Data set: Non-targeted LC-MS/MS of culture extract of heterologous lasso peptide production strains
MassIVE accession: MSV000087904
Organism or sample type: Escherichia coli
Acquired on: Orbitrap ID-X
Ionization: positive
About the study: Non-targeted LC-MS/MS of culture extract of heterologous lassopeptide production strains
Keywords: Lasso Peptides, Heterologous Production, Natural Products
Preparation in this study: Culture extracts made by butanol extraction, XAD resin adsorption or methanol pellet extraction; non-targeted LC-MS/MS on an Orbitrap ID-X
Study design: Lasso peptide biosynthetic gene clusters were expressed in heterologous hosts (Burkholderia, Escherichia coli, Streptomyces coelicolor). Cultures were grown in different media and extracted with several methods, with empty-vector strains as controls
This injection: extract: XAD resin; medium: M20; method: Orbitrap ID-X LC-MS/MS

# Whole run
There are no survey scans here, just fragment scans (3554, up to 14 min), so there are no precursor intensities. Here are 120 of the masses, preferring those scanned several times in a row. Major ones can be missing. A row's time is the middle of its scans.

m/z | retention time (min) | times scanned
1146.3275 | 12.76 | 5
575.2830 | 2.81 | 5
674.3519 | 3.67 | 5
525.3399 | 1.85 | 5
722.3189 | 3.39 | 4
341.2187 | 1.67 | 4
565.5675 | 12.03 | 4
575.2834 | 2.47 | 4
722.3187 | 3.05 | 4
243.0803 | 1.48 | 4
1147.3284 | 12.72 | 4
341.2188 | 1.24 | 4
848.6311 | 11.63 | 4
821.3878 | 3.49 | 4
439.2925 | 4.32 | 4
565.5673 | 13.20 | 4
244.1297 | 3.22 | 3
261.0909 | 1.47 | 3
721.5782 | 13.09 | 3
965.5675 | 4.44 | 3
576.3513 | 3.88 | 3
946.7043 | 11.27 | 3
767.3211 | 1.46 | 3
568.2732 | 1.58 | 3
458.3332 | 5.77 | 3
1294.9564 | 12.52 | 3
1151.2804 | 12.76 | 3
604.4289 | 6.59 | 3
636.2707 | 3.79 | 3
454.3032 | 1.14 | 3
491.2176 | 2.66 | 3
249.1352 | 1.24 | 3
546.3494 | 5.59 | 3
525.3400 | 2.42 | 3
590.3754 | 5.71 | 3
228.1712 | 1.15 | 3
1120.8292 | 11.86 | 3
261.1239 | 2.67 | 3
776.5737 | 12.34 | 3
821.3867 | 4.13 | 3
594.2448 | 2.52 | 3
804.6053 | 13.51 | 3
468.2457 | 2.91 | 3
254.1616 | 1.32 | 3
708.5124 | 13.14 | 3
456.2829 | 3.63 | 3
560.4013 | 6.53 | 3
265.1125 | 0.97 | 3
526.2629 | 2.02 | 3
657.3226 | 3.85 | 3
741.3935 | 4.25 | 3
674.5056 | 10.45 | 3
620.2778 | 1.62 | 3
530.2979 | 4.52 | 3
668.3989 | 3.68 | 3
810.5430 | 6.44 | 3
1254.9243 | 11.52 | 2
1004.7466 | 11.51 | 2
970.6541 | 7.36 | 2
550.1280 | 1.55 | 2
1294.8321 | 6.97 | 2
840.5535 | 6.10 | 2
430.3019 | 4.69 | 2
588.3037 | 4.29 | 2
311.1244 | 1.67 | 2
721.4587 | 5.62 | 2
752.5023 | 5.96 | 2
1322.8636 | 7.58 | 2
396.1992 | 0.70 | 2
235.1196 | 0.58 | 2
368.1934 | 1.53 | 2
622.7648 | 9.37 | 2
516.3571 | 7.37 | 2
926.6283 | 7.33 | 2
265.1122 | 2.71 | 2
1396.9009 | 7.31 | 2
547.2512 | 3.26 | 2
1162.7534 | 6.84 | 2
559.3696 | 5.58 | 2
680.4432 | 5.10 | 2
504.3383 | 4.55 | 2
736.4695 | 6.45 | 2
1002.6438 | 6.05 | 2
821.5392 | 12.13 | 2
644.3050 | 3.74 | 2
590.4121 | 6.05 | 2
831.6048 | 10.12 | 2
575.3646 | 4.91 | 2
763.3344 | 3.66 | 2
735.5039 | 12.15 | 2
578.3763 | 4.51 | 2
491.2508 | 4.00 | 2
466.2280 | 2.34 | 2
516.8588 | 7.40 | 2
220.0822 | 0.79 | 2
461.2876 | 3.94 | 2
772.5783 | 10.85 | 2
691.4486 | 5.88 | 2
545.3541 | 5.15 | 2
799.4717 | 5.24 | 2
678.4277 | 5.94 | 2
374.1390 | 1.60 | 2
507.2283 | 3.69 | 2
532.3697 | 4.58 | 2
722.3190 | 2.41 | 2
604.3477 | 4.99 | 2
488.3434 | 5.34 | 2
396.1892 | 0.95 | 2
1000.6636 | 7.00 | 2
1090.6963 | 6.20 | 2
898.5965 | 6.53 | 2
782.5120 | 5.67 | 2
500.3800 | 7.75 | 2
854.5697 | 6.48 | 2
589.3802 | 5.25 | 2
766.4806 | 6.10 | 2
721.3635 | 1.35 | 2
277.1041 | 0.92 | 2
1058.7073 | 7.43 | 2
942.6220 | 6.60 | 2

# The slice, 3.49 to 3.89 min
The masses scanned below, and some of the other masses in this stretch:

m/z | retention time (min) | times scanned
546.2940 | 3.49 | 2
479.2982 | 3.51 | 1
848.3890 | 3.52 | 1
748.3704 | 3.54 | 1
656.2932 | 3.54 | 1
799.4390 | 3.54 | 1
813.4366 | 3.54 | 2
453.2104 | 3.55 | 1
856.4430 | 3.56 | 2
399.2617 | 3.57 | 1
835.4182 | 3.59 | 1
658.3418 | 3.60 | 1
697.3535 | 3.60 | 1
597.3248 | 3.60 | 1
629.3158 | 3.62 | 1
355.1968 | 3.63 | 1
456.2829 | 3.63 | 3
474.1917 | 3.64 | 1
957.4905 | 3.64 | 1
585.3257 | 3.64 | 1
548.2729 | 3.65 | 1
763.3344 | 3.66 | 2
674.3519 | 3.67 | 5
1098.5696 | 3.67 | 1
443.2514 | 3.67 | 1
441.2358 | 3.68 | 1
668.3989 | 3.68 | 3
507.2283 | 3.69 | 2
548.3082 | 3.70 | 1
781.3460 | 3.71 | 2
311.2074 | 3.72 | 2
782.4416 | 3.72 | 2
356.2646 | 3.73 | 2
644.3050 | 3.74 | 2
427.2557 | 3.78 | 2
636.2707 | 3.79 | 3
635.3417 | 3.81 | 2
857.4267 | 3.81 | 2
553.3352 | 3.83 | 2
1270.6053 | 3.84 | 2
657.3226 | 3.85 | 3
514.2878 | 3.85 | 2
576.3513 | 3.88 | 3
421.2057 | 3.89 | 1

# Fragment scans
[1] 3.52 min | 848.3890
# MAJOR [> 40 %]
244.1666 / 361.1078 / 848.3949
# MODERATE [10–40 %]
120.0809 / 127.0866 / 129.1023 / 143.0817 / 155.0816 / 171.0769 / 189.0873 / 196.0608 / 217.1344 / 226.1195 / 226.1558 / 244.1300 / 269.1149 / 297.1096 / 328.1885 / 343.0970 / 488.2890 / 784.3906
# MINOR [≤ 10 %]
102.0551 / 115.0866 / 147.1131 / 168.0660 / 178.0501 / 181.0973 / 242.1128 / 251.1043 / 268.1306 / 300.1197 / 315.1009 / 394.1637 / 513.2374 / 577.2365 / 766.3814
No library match. No formula scored well. By mass alone: 171.0769 C7H11N2O3+, 168.0660 C8H10NO3+, 155.0816 C7H11N2O2+, 147.1131 C6H15N2O2+, 143.0817 C6H11N2O2+, 129.1023 C6H13N2O+, 127.0866 C6H11N2O+, 120.0809 C8H10N+, 115.0866 C5H11N2O+, 102.0551 C4H8NO2+.

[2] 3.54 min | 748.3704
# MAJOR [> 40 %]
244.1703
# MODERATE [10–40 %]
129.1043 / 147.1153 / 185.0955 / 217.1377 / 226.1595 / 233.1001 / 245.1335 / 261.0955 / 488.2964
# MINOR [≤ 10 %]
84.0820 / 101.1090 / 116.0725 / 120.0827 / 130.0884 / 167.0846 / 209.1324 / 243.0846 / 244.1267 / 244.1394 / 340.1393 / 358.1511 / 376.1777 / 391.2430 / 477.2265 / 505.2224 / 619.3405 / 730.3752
Likely CSCCC(NC(=O)C(N)CCC(=O)O)C(=O)N1CCCC1C(=O)NC(Cc1ccccc1)C(=O)N1CCCC1C(=O)NC(CCCCN)C(=O)O or a close isomer (C35H53N7O9S, [M+H]+). Estimated probability 0.74. Likely class: Polypeptides.
Assigned peaks: 167.0846 C5H15N2O2S+; 185.0955 C13H13O+; 217.1377 C10H21N2OS+; 226.1595 C16H20N+; 244.1703 C16H22NO+; 245.1335 C19H17+

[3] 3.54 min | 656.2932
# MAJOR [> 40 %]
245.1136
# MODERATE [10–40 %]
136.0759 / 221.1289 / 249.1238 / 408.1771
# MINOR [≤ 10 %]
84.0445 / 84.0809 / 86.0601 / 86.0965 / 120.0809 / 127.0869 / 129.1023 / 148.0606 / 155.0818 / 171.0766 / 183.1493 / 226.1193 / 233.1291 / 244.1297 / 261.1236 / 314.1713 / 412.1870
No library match. No formula scored well. By mass alone: 136.0759 C8H10NO+, 86.0965 C5H12N+.

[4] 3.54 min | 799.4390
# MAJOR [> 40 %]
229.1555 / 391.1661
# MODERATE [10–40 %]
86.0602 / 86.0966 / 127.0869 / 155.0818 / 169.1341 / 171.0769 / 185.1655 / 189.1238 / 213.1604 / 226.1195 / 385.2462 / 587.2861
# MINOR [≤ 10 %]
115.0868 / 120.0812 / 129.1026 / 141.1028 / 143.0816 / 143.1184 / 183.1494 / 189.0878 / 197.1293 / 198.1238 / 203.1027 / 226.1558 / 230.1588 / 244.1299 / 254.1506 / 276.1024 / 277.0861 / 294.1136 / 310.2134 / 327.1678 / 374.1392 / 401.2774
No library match. No formula scored well. By mass alone: 171.0769 C7H11N2O3+, 169.1341 C9H17N2O+, 155.0818 C7H11N2O2+, 143.0816 C6H11N2O2+, 129.1026 C6H13N2O+, 127.0869 C6H11N2O+, 115.0868 C5H11N2O+, 86.0966 C5H12N+, 86.0602 C4H8NO+.

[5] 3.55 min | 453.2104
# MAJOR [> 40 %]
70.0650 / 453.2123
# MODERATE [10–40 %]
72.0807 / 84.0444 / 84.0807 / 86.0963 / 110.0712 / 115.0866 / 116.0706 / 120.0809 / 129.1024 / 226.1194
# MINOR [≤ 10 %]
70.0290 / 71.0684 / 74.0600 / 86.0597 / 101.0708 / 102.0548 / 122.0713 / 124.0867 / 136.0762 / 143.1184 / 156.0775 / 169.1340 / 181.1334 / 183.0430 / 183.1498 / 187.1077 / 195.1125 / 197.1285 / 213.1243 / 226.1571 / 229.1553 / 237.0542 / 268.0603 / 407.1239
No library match. Candidate ion formulas, none certain: C19H29N6O7+ 0.27. By mass alone: 129.1024 C6H13N2O+, 122.0713 C6H8N3+, 120.0809 C8H10N+, 116.0706 C5H10NO2+, 115.0866 C5H11N2O+, 110.0712 C5H8N3+, 86.0963 C5H12N+, 84.0807 C5H10N+, 84.0444 C4H6NO+, 72.0807 C4H10N+, 70.0650 C4H8N+.

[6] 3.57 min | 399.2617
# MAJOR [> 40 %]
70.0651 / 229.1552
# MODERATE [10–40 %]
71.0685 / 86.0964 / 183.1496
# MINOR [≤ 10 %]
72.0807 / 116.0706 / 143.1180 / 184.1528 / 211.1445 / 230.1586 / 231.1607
Tentatively CCC(C)C(NC(=O)C1CCCN1C(=O)C(NC(=O)C(C)N)C(C)C)C(=O)O or a related isomer (C19H34N4O5, [M+H]+). Estimated probability 0.52.
Assigned peaks: 70.0651 C4H8N+; 72.0807 C4H10N+; 86.0964 C5H12N+; 143.1180 C7H15N2O+; 183.1496 C10H19N2O+; 229.1552 C11H21N2O3+
Chance of each structure for C19H34N4O5 [M+H]+: CCC(C)C(NC(=O)C1CCCN1C(=O)C(NC(=O)C(C)N)C(C)C)C(=O)O: 36%; CC(C)CC(NC(=O)C1CCCN1C(=O)C(NC(=O)C(C)N)C(C)C)C(=O)O (in silico): 3%; other: 61%

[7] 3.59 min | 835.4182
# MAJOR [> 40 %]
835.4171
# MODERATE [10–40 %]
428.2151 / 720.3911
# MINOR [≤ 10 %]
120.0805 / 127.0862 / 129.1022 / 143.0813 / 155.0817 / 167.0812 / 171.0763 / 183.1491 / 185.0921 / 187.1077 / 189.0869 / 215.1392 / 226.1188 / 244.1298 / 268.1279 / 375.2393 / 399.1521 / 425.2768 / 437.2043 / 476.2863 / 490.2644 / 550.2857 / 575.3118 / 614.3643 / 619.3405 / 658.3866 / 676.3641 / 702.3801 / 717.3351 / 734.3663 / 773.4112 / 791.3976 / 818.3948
Likely formula C36H60N8O13 ([M+Na]+, ion C36H60N8NaO13+). This ion alone may not settle the call. Estimated probability 0.89.
Assigned peaks: 120.0805 C8H10N+; 127.0862 C6H11N2O+; 129.1022 C6H13N2O+; 143.0813 C6H11N2O2+; 155.0817 C7H11N2O2+; 167.0812 C8H11N2O2+; 171.0763 C7H11N2O3+; 183.1491 C10H19N2O+; 185.0921 C8H13N2O3+; 187.1077 C8H15N2O3+; 215.1392 C10H19N2O3+; 226.1188 C10H16N3O3+; 835.4171 C36H60N8NaO13+ (precursor)

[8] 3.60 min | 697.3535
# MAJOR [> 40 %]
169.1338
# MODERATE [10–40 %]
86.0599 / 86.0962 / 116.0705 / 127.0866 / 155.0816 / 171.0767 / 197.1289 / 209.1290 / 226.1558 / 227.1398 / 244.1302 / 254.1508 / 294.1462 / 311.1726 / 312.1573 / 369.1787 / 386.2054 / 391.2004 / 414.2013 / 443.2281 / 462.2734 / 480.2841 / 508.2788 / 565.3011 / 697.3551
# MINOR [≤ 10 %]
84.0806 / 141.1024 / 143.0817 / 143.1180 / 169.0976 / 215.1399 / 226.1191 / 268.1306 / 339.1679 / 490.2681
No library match. No formula scored well. By mass alone: 171.0767 C7H11N2O3+, 169.1338 C9H17N2O+, 169.0976 C8H13N2O2+, 155.0816 C7H11N2O2+, 143.1180 C7H15N2O+, 143.0817 C6H11N2O2+, 141.1024 C7H13N2O+, 127.0866 C6H11N2O+, 116.0705 C5H10NO2+, 86.0962 C5H12N+, 86.0599 C4H8NO+, 84.0806 C5H10N+.

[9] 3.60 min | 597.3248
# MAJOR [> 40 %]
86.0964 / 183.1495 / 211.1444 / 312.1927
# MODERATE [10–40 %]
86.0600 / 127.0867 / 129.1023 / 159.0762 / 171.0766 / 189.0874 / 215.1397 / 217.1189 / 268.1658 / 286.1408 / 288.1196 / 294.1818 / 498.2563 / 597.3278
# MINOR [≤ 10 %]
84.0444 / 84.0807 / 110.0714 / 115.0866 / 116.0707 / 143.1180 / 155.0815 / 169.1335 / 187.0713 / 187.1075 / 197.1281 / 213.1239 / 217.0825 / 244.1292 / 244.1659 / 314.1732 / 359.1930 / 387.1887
Tentative composition C27H45N6O9+. This ion alone may not settle the call. Estimated probability 0.67.
Assigned peaks: 84.0444 C4H6NO+; 84.0807 C5H10N+; 86.0600 C4H8NO+; 86.0964 C5H12N+; 110.0714 C5H8N3+; 115.0866 C5H11N2O+; 116.0707 C5H10NO2+; 127.0867 C6H11N2O+; 129.1023 C6H13N2O+; 143.1180 C7H15N2O+; 155.0815 C7H11N2O2+; 159.0762 C6H11N2O3+; 169.1335 C9H17N2O+; 171.0766 C7H11N2O3+; 183.1495 C10H19N2O+; 187.0713 C7H11N2O4+; 187.1075 C8H15N2O3+; 189.0874 C7H13N2O4+; 197.1281 C10H17N2O2+; 211.1444 C11H19N2O2+; 213.1239 C10H17N2O3+; 215.1397 C10H19N2O3+; 244.1292 C10H18N3O4+; 244.1659 C11H22N3O3+; 268.1658 C13H22N3O3+; 286.1408 C12H20N3O5+; 288.1196 C11H18N3O6+; 294.1818 C15H24N3O3+; 312.1927 C15H26N3O4+; 359.1930 C15H27N4O6+; 498.2563 C22H36N5O8+ (loss of C5H9NO); 597.3278 C27H45N6O9+ (precursor)

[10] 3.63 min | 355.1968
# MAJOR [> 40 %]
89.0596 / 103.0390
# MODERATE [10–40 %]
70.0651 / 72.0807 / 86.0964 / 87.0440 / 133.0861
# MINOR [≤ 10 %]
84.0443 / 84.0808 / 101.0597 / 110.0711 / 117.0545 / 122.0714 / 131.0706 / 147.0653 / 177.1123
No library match. No formula scored well. By mass alone: 103.0390 C4H7O3+, 89.0596 C4H9O2+, 87.0440 C4H7O2+, 86.0964 C5H12N+, 72.0807 C4H10N+, 70.0651 C4H8N+.

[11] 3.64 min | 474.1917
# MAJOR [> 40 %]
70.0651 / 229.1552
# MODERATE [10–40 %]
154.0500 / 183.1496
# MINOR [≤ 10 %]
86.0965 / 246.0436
Tentative composition C20H32N3O8S+. Estimated probability 0.85.
Assigned peaks: 70.0651 C4H8N+; 154.0500 C7H8NO3+; 183.1496 C10H19N2O+; 229.1552 C11H21N2O3+; 246.0436 C9H12NO5S+

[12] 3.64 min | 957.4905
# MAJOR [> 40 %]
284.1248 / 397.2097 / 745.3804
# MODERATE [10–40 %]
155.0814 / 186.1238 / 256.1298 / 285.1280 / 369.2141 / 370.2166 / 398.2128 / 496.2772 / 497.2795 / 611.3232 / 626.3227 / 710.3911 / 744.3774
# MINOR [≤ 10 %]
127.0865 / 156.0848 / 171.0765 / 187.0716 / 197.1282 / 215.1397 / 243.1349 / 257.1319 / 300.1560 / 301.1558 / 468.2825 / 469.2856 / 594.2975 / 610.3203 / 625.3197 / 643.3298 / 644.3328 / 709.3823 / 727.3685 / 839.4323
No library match. No formula scored well. By mass alone: 155.0814 C7H11N2O2+, 127.0865 C6H11N2O+.

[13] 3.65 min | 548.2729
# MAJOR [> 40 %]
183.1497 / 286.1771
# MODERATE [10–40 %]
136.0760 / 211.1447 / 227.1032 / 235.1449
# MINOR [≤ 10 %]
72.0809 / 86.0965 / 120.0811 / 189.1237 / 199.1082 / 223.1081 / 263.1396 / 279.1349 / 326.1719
Likely formula C26H37N5O8 ([M+H]+, ion C26H38N5O8+). Estimated probability 0.75.
Assigned peaks: 72.0809 C4H10N+; 86.0965 C5H12N+; 136.0760 C8H10NO+; 183.1497 C10H19N2O+; 189.1237 C8H17N2O3+; 199.1082 C9H15N2O3+; 211.1447 C11H19N2O2+; 227.1032 C10H15N2O4+; 235.1449 C13H19N2O2+; 279.1349 C14H19N2O4+; 286.1771 C13H24N3O4+; 326.1719 C15H24N3O5+

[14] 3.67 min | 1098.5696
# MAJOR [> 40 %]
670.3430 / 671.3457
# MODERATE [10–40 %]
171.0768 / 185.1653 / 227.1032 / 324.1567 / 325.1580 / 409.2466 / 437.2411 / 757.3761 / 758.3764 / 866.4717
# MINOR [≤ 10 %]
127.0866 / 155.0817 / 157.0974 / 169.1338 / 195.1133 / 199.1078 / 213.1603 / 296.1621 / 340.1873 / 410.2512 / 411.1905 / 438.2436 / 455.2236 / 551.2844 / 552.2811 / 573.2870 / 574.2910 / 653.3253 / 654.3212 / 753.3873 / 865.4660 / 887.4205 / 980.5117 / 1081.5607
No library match. No formula scored well. By mass alone: 171.0768 C7H11N2O3+, 169.1338 C9H17N2O+, 157.0974 C7H13N2O2+, 155.0817 C7H11N2O2+, 127.0866 C6H11N2O+.

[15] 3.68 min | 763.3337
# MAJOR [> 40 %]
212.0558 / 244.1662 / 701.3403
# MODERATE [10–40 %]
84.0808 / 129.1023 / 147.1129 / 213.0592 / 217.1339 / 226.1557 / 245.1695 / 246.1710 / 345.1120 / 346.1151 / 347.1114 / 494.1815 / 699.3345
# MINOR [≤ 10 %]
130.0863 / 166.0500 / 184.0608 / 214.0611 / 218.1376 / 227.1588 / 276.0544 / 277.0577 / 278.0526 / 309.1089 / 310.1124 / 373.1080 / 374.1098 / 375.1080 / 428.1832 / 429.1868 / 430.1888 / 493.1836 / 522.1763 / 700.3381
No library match. No formula scored well. By mass alone: 147.1129 C6H15N2O2+, 130.0863 C6H12NO2+, 129.1023 C6H13N2O+, 84.0808 C5H10N+.

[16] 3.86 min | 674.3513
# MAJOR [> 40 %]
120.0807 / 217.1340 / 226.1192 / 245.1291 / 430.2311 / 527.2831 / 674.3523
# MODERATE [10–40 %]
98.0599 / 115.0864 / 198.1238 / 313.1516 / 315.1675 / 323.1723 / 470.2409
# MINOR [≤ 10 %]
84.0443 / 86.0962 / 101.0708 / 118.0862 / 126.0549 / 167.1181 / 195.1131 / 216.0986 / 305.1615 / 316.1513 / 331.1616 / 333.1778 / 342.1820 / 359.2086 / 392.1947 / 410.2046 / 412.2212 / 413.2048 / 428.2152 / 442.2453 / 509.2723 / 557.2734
Likely CC(C)C(NC(=O)C(CO)NC(=O)C(CCC(N)=O)NC(=O)C1CCCN1C(=O)C1CCCN1C(=O)C(N)Cc1ccccc1)C(=O)O or a close isomer (C32H47N7O9, [M+H]+). Estimated probability 0.75. Likely class: Polypeptides.
Assigned peaks: 84.0443 C4H6NO+; 98.0599 C5H8NO+; 101.0708 C4H9N2O+; 115.0864 C5H11N2O+; 118.0862 C5H12NO2+; 120.0807 C8H10N+; 126.0549 C6H8NO2+; 195.1131 C10H15N2O2+; 198.1238 C9H16N3O2+; 217.1340 C13H17N2O+; 226.1192 C10H16N3O3+; 245.1291 C14H17N2O2+; 305.1615 C15H21N4O3+; 313.1516 C13H21N4O5+; 323.1723 C15H23N4O4+; 333.1778 C13H25N4O6+; 342.1820 C19H24N3O3+; 410.2046 C18H28N5O6+; 428.2152 C18H30N5O7+; 470.2409 C24H32N5O5+; 527.2831 C23H39N6O8+; 674.3523 C32H48N7O9+ (precursor)

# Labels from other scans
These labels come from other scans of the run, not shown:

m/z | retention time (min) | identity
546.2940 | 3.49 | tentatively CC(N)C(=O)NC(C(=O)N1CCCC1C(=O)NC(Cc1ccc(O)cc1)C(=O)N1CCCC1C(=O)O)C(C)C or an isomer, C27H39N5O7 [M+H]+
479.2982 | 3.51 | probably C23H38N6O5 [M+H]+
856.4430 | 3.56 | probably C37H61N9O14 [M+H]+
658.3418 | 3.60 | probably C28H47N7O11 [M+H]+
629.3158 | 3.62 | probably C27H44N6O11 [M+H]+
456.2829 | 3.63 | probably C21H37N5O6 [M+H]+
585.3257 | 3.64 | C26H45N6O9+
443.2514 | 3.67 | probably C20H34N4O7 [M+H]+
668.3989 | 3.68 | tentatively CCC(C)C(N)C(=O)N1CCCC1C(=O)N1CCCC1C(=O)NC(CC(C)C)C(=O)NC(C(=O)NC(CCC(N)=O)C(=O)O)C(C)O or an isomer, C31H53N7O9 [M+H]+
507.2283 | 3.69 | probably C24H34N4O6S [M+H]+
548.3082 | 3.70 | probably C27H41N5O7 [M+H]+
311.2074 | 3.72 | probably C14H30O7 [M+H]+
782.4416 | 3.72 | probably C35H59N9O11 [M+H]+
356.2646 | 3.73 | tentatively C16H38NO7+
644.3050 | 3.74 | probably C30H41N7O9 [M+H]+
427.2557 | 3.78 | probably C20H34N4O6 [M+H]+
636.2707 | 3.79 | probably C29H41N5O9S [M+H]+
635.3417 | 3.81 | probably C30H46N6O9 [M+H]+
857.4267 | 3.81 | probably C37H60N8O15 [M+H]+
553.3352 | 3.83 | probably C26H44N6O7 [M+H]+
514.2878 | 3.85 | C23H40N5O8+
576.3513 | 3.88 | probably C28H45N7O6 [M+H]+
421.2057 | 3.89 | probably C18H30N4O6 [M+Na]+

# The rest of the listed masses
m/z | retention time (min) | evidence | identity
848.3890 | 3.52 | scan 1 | unknown
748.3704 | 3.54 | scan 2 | likely CSCCC(NC(=O)C(N)CCC(=O)O)C(=O)N1CCCC1C(=O)NC(Cc1ccccc1)C(=O)N1CCCC1C(=O)NC(CCCCN)C(=O)O or an isomer, C35H53N7O9S [M+H]+
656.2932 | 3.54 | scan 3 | unknown
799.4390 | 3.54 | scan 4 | unknown
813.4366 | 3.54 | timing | probably [M+H]+ of the molecule that gives 835.4182 (C36H60N8O13)
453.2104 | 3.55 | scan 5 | unknown
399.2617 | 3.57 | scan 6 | tentatively CCC(C)C(NC(=O)C1CCCN1C(=O)C(NC(=O)C(C)N)C(C)C)C(=O)O or an isomer, C19H34N4O5 [M+H]+
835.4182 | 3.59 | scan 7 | probably C36H60N8O13 [M+Na]+
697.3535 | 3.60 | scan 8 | unknown
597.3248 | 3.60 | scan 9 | tentatively C27H45N6O9+
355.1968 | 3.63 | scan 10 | unknown
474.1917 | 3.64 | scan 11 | tentatively C20H32N3O8S+
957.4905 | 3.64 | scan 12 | unknown
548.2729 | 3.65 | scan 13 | probably C26H37N5O8 [M+H]+
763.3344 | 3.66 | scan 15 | unknown
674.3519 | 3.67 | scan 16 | likely CC(C)C(NC(=O)C(CO)NC(=O)C(CCC(N)=O)NC(=O)C1CCCN1C(=O)C1CCCN1C(=O)C(N)Cc1ccccc1)C(=O)O or an isomer, C32H47N7O9 [M+H]+
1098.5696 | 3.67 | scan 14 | unknown
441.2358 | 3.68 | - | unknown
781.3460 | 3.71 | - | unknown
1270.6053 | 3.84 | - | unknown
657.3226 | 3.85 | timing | probably [M+Na]+ of the molecule that gives 635.3417 (C30H46N6O9)

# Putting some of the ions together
- At 3.59 min, 2 masses probably come from one molecule, C36H60N8O13: 835.4182 [M+Na]+ and 813.4366 [M+H]+.
- At 3.81 min, 2 masses probably come from one molecule, C30H46N6O9: 635.3417 [M+H]+ and 657.3226 [M+Na]+.